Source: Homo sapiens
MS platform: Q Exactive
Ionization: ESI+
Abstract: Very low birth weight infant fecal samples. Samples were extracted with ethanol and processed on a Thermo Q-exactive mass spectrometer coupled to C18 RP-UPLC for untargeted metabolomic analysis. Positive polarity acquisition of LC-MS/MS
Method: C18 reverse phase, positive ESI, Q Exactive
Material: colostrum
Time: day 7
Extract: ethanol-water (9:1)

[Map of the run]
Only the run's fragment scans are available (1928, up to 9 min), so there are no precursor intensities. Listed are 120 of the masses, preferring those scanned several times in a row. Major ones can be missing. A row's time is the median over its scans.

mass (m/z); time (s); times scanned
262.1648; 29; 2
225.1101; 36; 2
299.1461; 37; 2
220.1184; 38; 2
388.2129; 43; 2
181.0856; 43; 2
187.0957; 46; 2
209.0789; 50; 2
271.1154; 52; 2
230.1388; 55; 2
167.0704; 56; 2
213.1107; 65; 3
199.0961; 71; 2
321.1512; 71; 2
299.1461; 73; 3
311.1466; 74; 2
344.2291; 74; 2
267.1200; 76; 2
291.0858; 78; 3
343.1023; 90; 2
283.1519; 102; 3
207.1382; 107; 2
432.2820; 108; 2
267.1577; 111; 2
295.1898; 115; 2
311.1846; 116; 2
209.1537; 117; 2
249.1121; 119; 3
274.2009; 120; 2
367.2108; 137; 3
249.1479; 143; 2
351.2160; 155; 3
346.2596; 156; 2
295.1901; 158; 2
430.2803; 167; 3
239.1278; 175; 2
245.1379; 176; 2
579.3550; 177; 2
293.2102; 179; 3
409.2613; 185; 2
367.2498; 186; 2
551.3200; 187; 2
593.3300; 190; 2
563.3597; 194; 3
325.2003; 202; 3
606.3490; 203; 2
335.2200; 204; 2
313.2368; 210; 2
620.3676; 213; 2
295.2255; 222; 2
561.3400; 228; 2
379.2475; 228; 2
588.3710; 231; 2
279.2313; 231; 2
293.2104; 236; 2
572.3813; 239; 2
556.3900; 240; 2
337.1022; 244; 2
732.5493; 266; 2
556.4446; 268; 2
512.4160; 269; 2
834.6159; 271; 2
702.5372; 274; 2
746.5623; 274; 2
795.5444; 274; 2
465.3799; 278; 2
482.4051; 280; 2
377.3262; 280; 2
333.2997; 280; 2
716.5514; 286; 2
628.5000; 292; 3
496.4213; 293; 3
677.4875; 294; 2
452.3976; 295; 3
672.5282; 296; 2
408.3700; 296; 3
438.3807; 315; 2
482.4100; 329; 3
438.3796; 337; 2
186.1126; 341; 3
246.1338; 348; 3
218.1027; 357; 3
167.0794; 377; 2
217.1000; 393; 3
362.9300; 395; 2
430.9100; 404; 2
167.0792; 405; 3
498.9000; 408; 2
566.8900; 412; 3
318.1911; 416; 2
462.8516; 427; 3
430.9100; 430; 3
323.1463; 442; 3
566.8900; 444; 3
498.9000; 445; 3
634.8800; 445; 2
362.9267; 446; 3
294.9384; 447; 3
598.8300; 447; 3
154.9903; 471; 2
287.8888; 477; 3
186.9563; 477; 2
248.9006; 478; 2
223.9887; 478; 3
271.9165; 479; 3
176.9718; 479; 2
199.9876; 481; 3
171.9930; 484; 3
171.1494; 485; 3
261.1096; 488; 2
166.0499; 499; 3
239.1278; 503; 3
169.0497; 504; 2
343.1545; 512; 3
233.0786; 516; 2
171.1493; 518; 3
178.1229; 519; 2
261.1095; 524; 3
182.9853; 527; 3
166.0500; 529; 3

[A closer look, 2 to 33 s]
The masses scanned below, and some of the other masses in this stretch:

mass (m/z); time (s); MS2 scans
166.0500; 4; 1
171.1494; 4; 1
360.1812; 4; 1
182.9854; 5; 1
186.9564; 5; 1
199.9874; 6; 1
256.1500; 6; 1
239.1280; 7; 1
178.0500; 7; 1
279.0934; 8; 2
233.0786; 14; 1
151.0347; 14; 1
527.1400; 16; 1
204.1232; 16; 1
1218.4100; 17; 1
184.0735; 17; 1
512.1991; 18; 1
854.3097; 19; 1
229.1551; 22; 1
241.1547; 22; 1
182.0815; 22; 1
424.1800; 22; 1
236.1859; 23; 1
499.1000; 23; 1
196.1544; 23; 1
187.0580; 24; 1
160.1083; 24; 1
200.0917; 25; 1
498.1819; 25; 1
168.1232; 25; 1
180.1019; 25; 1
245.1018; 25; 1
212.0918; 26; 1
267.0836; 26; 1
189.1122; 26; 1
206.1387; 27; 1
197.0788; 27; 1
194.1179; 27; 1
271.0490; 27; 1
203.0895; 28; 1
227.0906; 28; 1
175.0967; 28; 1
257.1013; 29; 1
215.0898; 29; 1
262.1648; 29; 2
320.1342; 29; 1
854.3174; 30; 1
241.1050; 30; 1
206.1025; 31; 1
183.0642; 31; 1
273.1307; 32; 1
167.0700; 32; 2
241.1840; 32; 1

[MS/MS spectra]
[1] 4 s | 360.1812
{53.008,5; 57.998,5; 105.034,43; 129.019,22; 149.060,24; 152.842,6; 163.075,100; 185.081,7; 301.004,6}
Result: Ion C20H26NO5+, likely [M+NH4]+ of C20H22O5; structure open. Likely class: Benzene and substituted derivatives.
Peak formulas, by exact mass: 185.081: C9H13O4+; 163.075: C10H11O2+; 149.060: C9H9O2+; 129.019: C5H5O4+; 105.034: C7H5O+

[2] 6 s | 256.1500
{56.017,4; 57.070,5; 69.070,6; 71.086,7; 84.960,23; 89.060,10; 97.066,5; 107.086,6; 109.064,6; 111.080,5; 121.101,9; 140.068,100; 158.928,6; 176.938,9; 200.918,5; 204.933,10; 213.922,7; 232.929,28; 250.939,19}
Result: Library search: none. No confident formula. Low-mass fragments fit 89.060 C4H9O2+, 71.086 C5H11+, 69.070 C5H9+.

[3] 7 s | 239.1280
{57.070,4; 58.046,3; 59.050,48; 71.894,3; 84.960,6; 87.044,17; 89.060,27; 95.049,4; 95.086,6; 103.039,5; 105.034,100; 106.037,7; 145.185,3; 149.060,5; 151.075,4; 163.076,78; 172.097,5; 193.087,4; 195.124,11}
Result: Ion C13H19O4+, likely [M+H]+ of C13H18O4; structure open.
Ranked candidates for C13H18O4 [M+H]+: 2-[2-(2-methoxyethoxy)ethoxy]-1-phenylethanone, COCCOCCOCC(=O)c1ccccc1 14%; 1-(2-hydroxypropoxy)propan-2-yl benzoate, CC(O)COCC(C)OC(=O)c1ccccc1 9%; not listed 77%
Peak formulas, by exact mass: 163.076: C10H11O2+ (loss of C3H8O2); 151.075: C9H11O2+ (loss of C4H8O2); 149.060: C9H9O2+ (loss of C4H10O2); 105.034: C7H5O+; 103.039: C4H7O3+; 95.086: C7H11+; 95.049: C6H7O+; 89.060: C4H9O2+; 87.044: C4H7O2+; 59.050: C3H7O+

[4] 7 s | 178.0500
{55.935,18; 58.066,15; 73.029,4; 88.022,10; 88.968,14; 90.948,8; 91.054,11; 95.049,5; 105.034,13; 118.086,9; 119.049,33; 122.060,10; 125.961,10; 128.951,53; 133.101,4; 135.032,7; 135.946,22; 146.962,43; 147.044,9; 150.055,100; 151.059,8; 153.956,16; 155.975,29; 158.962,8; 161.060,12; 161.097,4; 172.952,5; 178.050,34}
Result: Best ion formula, uncertain: C9H8NO3+.

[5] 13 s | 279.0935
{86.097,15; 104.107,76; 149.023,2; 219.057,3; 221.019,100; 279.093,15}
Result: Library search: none. No confident formula. Low-mass fragments fit 104.107 C5H14NO+, 86.097 C5H12N+. Often a marker: 104.107 (choline), 86.097 (leucine or isoleucine immonium); isomers are possible.

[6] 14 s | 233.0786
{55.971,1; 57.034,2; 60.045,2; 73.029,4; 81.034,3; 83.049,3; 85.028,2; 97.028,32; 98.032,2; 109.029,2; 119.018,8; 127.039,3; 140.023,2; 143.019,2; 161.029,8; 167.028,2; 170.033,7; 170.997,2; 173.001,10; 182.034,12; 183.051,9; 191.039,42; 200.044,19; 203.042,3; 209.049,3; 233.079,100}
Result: Best ion formula, uncertain: C11H14NaO4+.

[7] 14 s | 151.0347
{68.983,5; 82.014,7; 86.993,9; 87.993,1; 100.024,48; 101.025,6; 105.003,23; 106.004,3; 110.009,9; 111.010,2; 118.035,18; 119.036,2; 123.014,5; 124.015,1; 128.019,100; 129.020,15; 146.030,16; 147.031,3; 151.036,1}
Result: Likely magnesium adduct ion: MgC5H7N2O2+.

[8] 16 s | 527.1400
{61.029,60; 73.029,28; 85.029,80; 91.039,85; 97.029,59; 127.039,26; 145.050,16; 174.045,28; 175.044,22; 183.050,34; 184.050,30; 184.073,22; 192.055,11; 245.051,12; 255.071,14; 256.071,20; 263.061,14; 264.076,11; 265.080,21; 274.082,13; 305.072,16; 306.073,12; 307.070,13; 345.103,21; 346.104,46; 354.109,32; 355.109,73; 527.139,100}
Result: Best ion formula, uncertain: C18H32KO15+.
Peak formulas, by exact mass: 527.139: precursor; 354.109: C15H23KO7+•; 345.103: C11H21O12+; 305.072: C8H17O12+; 264.076: C12H17KO4+•; 263.061: C6H15O11+; 255.071: C8H15O9+; 245.051: C6H13O10+; 183.050: C5H11O7+; 174.045: C9H11KO+•; 145.050: C6H9O4+; 127.039: C6H7O3+; 97.029: C5H5O2+; 91.039: C3H7O3+; 85.029: C4H5O2+; 73.029: C3H5O2+; 61.029: C2H5O2+

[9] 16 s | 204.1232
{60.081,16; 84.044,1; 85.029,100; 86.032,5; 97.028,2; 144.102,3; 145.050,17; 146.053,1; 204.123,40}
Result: [M]+, C9H18NO4, CC(=O)OC(CC(=O)O)C[N+](C)(C)C, Acetylcarnitine [level 2].
Peak formulas, by exact mass: 204.123: precursor; 145.050: C6H9O4+ from *CC(CC(=O)O)OC(C)=O; 144.102: C7H14NO2+ (loss of C2H4O2); 85.029: C4H5O2+ acylcarnitine marker; 60.081: C3H10N+ protonated trimethylamine

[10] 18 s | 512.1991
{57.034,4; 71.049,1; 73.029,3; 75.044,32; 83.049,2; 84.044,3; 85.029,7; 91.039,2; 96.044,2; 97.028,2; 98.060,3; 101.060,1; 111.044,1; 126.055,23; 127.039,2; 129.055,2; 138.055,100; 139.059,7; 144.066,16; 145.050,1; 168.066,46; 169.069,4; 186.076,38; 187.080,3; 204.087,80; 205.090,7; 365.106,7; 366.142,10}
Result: Tentatively globo-H, CC(=O)NC1C(O)OC(CO)C(O)C1OC1OC(CO)C(O)C(O)C1OC1OC(C)C(O)C(O)C1O or a related isomer (C20H35NO15, [M+H-H2O]+). Likely class: Organooxygen compounds.
Ranked candidates for C20H35NO15 [M+H-H2O]+: globo-H, CC(=O)NC1C(O)OC(CO)C(O)C1OC1OC(CO)C(O)C(O)C1OC1OC(C)C(O)C(O)C1O 26%; Glycan Le-X Trisaccharide, CC(=O)NC1C(O)OC(CO)C(OC2OC(CO)C(O)C(O)C2O)C1OC1OC(C)C(O)C(O)C1O 8%; Glycan Le-A Trisaccharide, CC(=O)NC1C(O)OC(CO)C(OC2OC(C)C(O)C(O)C2O)C1OC1OC(CO)C(O)C(O)C1O 6%; not listed 60%
Peak formulas, by exact mass: 366.142: C14H24NO10+; 204.087: C8H14NO5+; 186.076: C8H12NO4+; 168.066: C8H10NO3+; 144.066: C6H10NO3+; 138.055: C7H8NO2+; 126.055: C6H8NO2+; 85.029: C4H5O2+; 75.044: C3H7O2+; 57.034: C3H5O+

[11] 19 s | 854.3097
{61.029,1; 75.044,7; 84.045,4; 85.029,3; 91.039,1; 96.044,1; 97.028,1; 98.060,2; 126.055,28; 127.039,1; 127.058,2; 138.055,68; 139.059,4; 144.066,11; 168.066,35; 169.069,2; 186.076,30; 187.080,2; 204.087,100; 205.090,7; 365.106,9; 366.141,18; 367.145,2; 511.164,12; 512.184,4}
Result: Ion C32H56NO25+, likely [M+H]+ of C32H55NO25; structure open.
Ranked candidates for C32H55NO25 [M+H]+: CC(=O)NC1C(OC2C(O)C(CO)OC(OC3C(CO)OC(O)C(O)C3O)C2O)OC(CO)C(OC2OC(C)C(O)C(O)C2O)C1OC1OC(CO)C(O)C(O)C1O 5%; Glycan LNFP III, CC(=O)NC1C(OC2C(O)C(CO)OC(OC3C(CO)OC(O)C(O)C3O)C2O)OC(CO)C(OC2OC(CO)C(O)C(O)C2O)C1OC1OC(C)C(O)C(O)C1O 5%; CC(=O)NC1C(OC2C(CO)OC(OC3C(CO)OC(O)C(O)C3O)C(O)C2O)OC(CO)C(OC2OC(CO)C(O)C(O)C2O)C1OC1OC(C)C(O)C(O)C1O 4%; Lacto-N-fucopentaose-2, CC(=O)NC1C(OC2C(O)C(CO)OC(OC(C(O)CO)C(O)C(O)C=O)C2O)OC(CO)C(OC2OC(C)C(O)C(O)C2O)C1OC1OC(CO)C(O)C(O)C1O 4%; not listed 82%
Peak formulas, by exact mass: 511.164: C20H31O15+; 366.141: C14H24NO10+; 204.087: C8H14NO5+; 186.076: C8H12NO4+; 168.066: C8H10NO3+; 144.066: C6H10NO3+; 138.055: C7H8NO2+; 126.055: C6H8NO2+; 84.045: C4H6NO+; 75.044: C3H7O2+

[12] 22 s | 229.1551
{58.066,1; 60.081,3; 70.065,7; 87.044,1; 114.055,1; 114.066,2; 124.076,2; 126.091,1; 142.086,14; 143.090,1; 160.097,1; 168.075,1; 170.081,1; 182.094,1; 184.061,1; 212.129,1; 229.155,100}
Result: [M]+ of C11H21N2O3; best candidate, uncertain: Tmap, CC(C(=O)N1CCCC1C(=O)[O-])[N+](C)(C)C. Likely class: Carboxylic acids and derivatives.
Ranked candidates for C11H20N2O3 [M]+: Tmap, CC(C(=O)N1CCCC1C(=O)[O-])[N+](C)(C)C 69%; not listed 31%
Peak formulas, by exact mass: 229.155: precursor; 212.129: C11H18NO3+ (loss of NH3); 170.081: C8H12NO3+ (loss of C3H9N); 160.097: C7H14NO3+ (loss of C4H7N); 142.086: C7H12NO2+ (loss of C4H9NO); 126.091: C7H12NO+; 124.076: C7H10NO+; 114.055: C5H8NO2+; 87.044: C4H7O2+; 70.065: C4H8N+; 60.081: C3H10N+; 58.066: C3H8N+

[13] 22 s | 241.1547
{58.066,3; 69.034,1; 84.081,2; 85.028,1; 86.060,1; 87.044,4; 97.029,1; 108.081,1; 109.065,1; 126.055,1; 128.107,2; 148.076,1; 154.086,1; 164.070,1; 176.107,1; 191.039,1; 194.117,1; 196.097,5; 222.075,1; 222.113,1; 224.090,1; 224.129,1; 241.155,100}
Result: Composition C12H21N2O3+; not identified further.
Peak formulas, by exact mass: 241.155: precursor; 224.129: C12H18NO3+ (loss of NH3); 196.097: C10H14NO3+ (loss of C2H7N); 194.117: C11H16NO2+ (loss of CH5NO); 176.107: C11H14NO+; 164.070: C9H10NO2+; 154.086: C8H12NO2+ (loss of C4H9NO); 148.076: C9H10NO+; 128.107: C7H14NO+; 126.055: C6H8NO2+; 109.065: C7H9O+; 108.081: C7H10N+; 97.029: C5H5O2+; 87.044: C4H7O2+; 86.060: C4H8NO+; 85.028: C4H5O2+; 84.081: C5H10N+; 69.034: C4H5O+; 58.066: C3H8N+

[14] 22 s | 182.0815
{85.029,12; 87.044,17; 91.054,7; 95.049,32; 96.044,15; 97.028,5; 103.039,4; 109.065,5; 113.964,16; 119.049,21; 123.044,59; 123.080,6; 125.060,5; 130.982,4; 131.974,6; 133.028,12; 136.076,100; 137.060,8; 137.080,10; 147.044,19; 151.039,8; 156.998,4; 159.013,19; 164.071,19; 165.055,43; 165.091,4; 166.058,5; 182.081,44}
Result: Tentative: Tyrosine (C9H11NO3, [M+H]+), NC(Cc1ccc(O)cc1)C(=O)O, or a close isomer.
Peak formulas, by exact mass: 182.081: precursor; 165.055: C9H9O3+ (loss of NH3); 147.044: C9H7O2+ (loss of H2O + NH3); 137.060: C8H9O2+ (loss of CH3NO); 136.076: C8H10NO+ (loss of CH2O2); 123.044: C7H7O2+ (loss of C2H5NO); 119.049: C8H7O+ (loss of CH5NO2); 109.065: C7H9O+ (loss of C2H3NO2); 95.049: C6H7O+ (loss of C3H5NO2); 91.054: C7H7+ (loss of C2H5NO3)

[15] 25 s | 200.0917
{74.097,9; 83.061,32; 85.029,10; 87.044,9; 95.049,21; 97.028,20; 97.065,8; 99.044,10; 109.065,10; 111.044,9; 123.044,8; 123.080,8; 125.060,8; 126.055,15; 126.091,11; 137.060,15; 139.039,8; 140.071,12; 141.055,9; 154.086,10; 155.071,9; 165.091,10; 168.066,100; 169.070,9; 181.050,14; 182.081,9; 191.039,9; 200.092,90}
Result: Composition C9H14NO4+; not identified further.
Peak formulas, by exact mass: 200.092: precursor; 182.081: C9H12NO3+ (loss of H2O); 168.066: C8H10NO3+ (loss of CH4O); 155.071: C8H11O3+ (loss of CH3NO); 154.086: C8H12NO2+ (loss of CH2O2); 141.055: C7H9O3+ (loss of C2H5NO); 140.071: C7H10NO2+ (loss of C2H4O2); 139.039: C7H7O3+ (loss of C2H7NO); 137.060: C8H9O2+ (loss of CH5NO2); 126.091: C7H12NO+ (loss of C2H2O3); 126.055: C6H8NO2+ (loss of C3H6O2); 125.060: C7H9O2+ (loss of C2H5NO2); 123.044: C7H7O2+ (loss of C2H7NO2); 111.044: C6H7O2+ (loss of C3H7NO2); 109.065: C7H9O+ (loss of C2H5NO3); 99.044: C5H7O2+; 97.065: C6H9O+; 97.028: C5H5O2+; 95.049: C6H7O+; 87.044: C4H7O2+; 85.029: C4H5O2+

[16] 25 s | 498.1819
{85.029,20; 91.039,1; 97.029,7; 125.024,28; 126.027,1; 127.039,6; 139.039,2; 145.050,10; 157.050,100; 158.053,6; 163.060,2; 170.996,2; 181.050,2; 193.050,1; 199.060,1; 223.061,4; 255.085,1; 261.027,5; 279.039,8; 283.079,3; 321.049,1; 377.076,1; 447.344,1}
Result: Ion C19H32NO14+, likely [M+NH4]+ of C19H28O14; structure open.
Ranked candidates for C19H28O14 [M+NH4]+: COc1cc(OC2OC(COC3OC(CO)C(O)C(O)C3O)C(O)C(O)C2O)cc(O)c1O (in silico) 9%; COc1c(O)cc(OC2OC(COC3OC(CO)C(O)C(O)C3O)C(O)C(O)C2O)cc1O (in silico) 4%; not listed 87%
Peak formulas, by exact mass: 157.050: C7H9O4+; 145.050: C6H9O4+; 127.039: C6H7O3+; 125.024: C6H5O3+; 97.029: C5H5O2+; 85.029: C4H5O2+

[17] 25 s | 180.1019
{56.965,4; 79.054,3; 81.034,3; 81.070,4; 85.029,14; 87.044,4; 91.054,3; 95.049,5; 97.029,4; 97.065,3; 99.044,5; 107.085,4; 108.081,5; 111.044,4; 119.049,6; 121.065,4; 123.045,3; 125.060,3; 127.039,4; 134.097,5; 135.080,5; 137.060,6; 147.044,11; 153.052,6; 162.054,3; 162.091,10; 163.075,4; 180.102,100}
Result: C10H14NO2+ fits the precursor's mass; [M+H]+ of C10H13NO2. Structure not assigned.
Peak formulas, by exact mass: 180.102: precursor; 163.075: C10H11O2+ (loss of NH3); 162.091: C10H12NO+ (loss of H2O); 137.060: C8H9O2+ (loss of C2H5N); 134.097: C9H12N+ (loss of CH2O2); 125.060: C7H9O2+ (loss of C3H5N); 123.045: C7H7O2+ (loss of C3H7N); 121.065: C8H9O+ (loss of C2H5NO); 119.049: C8H7O+ (loss of C2H7NO); 111.044: C6H7O2+ (loss of C4H7N); 108.081: C7H10N+ (loss of C3H4O2); 107.085: C8H11+ (loss of C2H3NO2); 99.044: C5H7O2+ (loss of C5H7N); 97.065: C6H9O+ (loss of C4H5NO); 97.029: C5H5O2+ (loss of C5H9N); 95.049: C6H7O+ (loss of C4H7NO); 91.054: C7H7+ (loss of C3H7NO2); 87.044: C4H7O2+ (loss of C6H7N); 85.029: C4H5O2+ (loss of C6H9N); 81.070: C6H9+ (loss of C4H5NO2); 81.034: C5H5O+ (loss of C5H9NO); 79.054: C6H7+

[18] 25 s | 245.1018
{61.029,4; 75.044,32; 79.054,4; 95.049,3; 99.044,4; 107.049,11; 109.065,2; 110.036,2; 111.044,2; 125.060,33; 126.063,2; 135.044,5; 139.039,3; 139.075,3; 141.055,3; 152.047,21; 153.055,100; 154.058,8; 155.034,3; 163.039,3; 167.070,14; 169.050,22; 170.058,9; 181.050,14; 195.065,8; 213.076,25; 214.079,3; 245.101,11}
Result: Ion C11H17O6+, likely [M+H]+ of C11H16O6; structure open.
Peak formulas, by exact mass: 245.101: precursor; 213.076: C10H13O5+ (loss of CH4O); 195.065: C10H11O4+; 181.050: C9H9O4+; 169.050: C8H9O4+ (loss of C3H8O2); 167.070: C9H11O3+ (loss of C2H6O3); 153.055: C8H9O3+ (loss of C3H8O3); 152.047: C8H8O3+•; 135.044: C8H7O2+; 125.060: C7H9O2+; 107.049: C7H7O+; 79.054: C6H7+; 75.044: C3H7O2+; 61.029: C2H5O2+

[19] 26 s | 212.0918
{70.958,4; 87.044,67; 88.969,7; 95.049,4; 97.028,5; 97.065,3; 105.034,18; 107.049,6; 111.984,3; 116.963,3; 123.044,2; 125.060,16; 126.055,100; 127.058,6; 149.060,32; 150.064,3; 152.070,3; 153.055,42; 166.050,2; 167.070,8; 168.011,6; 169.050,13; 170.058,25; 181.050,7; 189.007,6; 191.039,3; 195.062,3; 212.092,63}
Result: Composition C10H14NO4+; not identified further.
Ranked candidates for C10H13NO4 [M+H]+: 4-(3-hydroxy-2-methyl-4-oxo-1-pyridinyl)butanoic acid, Cc1c(O)c(=O)ccn1CCCC(=O)O 26%; not listed 74%
Peak formulas, by exact mass: 212.092: precursor; 181.050: C9H9O4+ (loss of CH5N); 170.058: C8H10O4+•; 169.050: C8H9O4+ (loss of C2H5N); 167.070: C9H11O3+ (loss of CH3NO); 153.055: C8H9O3+ (loss of C2H5NO); 149.060: C9H9O2+ (loss of CH5NO2); 126.055: C6H8NO2+ (loss of C4H6O2); 125.060: C7H9O2+ (loss of C3H5NO2); 107.049: C7H7O+; 105.034: C7H5O+; 97.028: C5H5O2+; 87.044: C4H7O2+

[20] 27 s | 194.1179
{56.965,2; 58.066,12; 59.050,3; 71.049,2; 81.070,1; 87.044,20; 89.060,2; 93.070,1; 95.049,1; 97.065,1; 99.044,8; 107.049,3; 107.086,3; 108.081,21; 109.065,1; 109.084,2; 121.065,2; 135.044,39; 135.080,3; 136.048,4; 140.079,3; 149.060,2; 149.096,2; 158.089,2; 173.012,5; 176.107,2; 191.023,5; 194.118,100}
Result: Composition C11H16NO2+; not identified further.
Peak formulas, by exact mass: 194.118: precursor; 176.107: C11H14NO+ (loss of H2O); 149.096: C10H13O+ (loss of CH3NO); 149.060: C9H9O2+ (loss of C2H7N); 135.044: C8H7O2+ (loss of C3H9N); 121.065: C8H9O+ (loss of C3H7NO); 108.081: C7H10N+ (loss of C4H6O2); 107.086: C8H11+ (loss of C3H5NO2); 107.049: C7H7O+ (loss of C4H9NO); 99.044: C5H7O2+ (loss of C6H9N); 87.044: C4H7O2+; 71.049: C4H7O+; 59.050: C3H7O+; 58.066: C3H8N+

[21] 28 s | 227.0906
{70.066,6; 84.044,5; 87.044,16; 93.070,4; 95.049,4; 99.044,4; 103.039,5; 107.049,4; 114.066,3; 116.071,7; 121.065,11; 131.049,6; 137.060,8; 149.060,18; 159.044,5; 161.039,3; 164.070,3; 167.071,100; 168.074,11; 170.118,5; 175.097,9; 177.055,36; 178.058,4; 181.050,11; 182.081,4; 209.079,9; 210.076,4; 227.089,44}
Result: Ion C11H15O5+, likely [M+H]+ of C11H14O5; structure open.
Peak formulas, by exact mass: 227.089: precursor; 181.050: C9H9O4+ (loss of C2H6O); 177.055: C10H9O3+; 167.071: C9H11O3+ (loss of C2H4O2); 159.044: C10H7O2+; 149.060: C9H9O2+ (loss of C2H6O3); 137.060: C8H9O2+ (loss of C3H6O3); 131.049: C9H7O+; 121.065: C8H9O+; 107.049: C7H7O+; 103.039: C4H7O3+; 95.049: C6H7O+; 93.070: C7H9+; 87.044: C4H7O2+

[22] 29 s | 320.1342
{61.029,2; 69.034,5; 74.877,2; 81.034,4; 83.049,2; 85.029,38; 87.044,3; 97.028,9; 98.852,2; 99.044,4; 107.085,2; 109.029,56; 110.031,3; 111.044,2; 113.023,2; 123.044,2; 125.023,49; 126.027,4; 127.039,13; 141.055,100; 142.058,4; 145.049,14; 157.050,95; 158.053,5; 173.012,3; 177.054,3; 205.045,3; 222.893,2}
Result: Composition C13H22NO8+; not identified further. Likely class: Organooxygen compounds.
Peak formulas, by exact mass: 157.050: C7H9O4+; 145.049: C6H9O4+; 141.055: C7H9O3+; 127.039: C6H7O3+; 125.023: C6H5O3+; 109.029: C6H5O2+; 97.028: C5H5O2+; 85.029: C4H5O2+; 69.034: C4H5O+

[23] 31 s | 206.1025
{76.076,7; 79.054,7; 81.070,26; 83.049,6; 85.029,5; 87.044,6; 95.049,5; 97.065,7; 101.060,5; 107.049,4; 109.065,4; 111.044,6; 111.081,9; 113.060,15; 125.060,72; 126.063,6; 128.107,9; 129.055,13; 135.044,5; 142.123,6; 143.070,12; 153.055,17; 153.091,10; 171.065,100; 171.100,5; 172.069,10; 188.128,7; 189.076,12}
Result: Ion C8H16NO5+, likely [M+NH4]+ of C8H12O5; structure open.
Peak formulas, by exact mass: 189.076: C8H13O5+ (loss of NH3); 171.065: C8H11O4+ (loss of H2O + NH3); 153.055: C8H9O3+ (loss of 2 H2O + NH3); 143.070: C7H11O3+ (loss of CH5NO2); 135.044: C8H7O2+; 129.055: C6H9O3+ (loss of C2H7NO2); 125.060: C7H9O2+; 113.060: C6H9O2+ (loss of C2H7NO3); 111.081: C7H11O+ (loss of CH5NO4); 111.044: C6H7O2+; 109.065: C7H9O+; 101.060: C5H9O2+; 97.065: C6H9O+; 95.049: C6H7O+; 87.044: C4H7O2+; 85.029: C4H5O2+; 83.049: C5H7O+; 81.070: C6H9+; 79.054: C6H7+

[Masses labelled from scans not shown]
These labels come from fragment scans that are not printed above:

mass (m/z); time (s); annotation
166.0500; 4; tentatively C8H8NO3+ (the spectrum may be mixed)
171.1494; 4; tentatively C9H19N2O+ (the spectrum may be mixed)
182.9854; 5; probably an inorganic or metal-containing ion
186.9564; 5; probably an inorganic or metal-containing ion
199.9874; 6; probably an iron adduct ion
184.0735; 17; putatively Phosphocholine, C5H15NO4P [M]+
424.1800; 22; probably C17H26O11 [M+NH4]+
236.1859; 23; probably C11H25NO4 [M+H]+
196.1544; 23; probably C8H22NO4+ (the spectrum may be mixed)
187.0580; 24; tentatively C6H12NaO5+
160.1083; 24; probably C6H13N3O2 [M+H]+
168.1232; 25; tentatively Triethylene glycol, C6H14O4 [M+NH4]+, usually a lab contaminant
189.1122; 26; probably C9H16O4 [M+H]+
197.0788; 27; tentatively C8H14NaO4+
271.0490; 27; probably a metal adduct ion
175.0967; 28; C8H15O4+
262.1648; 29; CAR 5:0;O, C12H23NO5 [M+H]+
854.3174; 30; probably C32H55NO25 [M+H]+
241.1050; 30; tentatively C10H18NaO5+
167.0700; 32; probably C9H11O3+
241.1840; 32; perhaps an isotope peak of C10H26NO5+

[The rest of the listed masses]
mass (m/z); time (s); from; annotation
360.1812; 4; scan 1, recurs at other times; probably C20H22O5 [M+NH4]+ (perhaps background, or a peak's tail)
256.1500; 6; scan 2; unknown
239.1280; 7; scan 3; probably C13H18O4 [M+H]+
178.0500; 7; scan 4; tentatively C9H8NO3+
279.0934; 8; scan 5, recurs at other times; unknown (perhaps background, or a peak's tail)
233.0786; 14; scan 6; tentatively C11H14NaO4+
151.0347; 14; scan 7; probably a magnesium adduct ion
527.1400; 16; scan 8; tentatively C18H32KO15+
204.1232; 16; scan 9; putatively Acetylcarnitine, C9H18NO4 [M]+
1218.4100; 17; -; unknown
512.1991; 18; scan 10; tentatively globo-H or an isomer, C20H35NO15 [M+H-H2O]+
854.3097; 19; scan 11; probably C32H55NO25 [M+H]+
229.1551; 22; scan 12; tentatively Tmap, C11H21N2O3 [M]+
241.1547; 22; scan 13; C12H21N2O3+
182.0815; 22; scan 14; tentatively Tyrosine or an isomer, C9H11NO3 [M+H]+
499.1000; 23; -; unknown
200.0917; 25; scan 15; C9H14NO4+
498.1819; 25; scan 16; probably C19H28O14 [M+NH4]+
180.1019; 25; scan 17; probably C10H13NO2 [M+H]+
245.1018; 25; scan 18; probably C11H16O6 [M+H]+
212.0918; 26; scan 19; C10H14NO4+
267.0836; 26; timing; probably [M+Na]+ of the molecule that gives 245.1018 (C11H16O6)
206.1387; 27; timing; probably [M+NH4]+ of the molecule that gives 189.1122 (C9H16O4)
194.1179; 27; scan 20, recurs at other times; C11H16NO2+ (perhaps background, or a peak's tail)
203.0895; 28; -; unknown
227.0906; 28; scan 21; probably C11H14O5 [M+H]+
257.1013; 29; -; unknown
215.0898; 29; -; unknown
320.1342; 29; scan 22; C13H22NO8+
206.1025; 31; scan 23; probably C8H12O5 [M+NH4]+
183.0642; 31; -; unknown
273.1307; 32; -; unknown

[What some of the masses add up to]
- At 25 s, 2 masses probably come from one molecule, C11H16O6: 245.1018 [M+H]+ and 267.0836 [M+Na]+.
- At 26 s, 2 masses probably come from one molecule, C9H16O4: 189.1122 [M+H]+ and 206.1387 [M+NH4]+.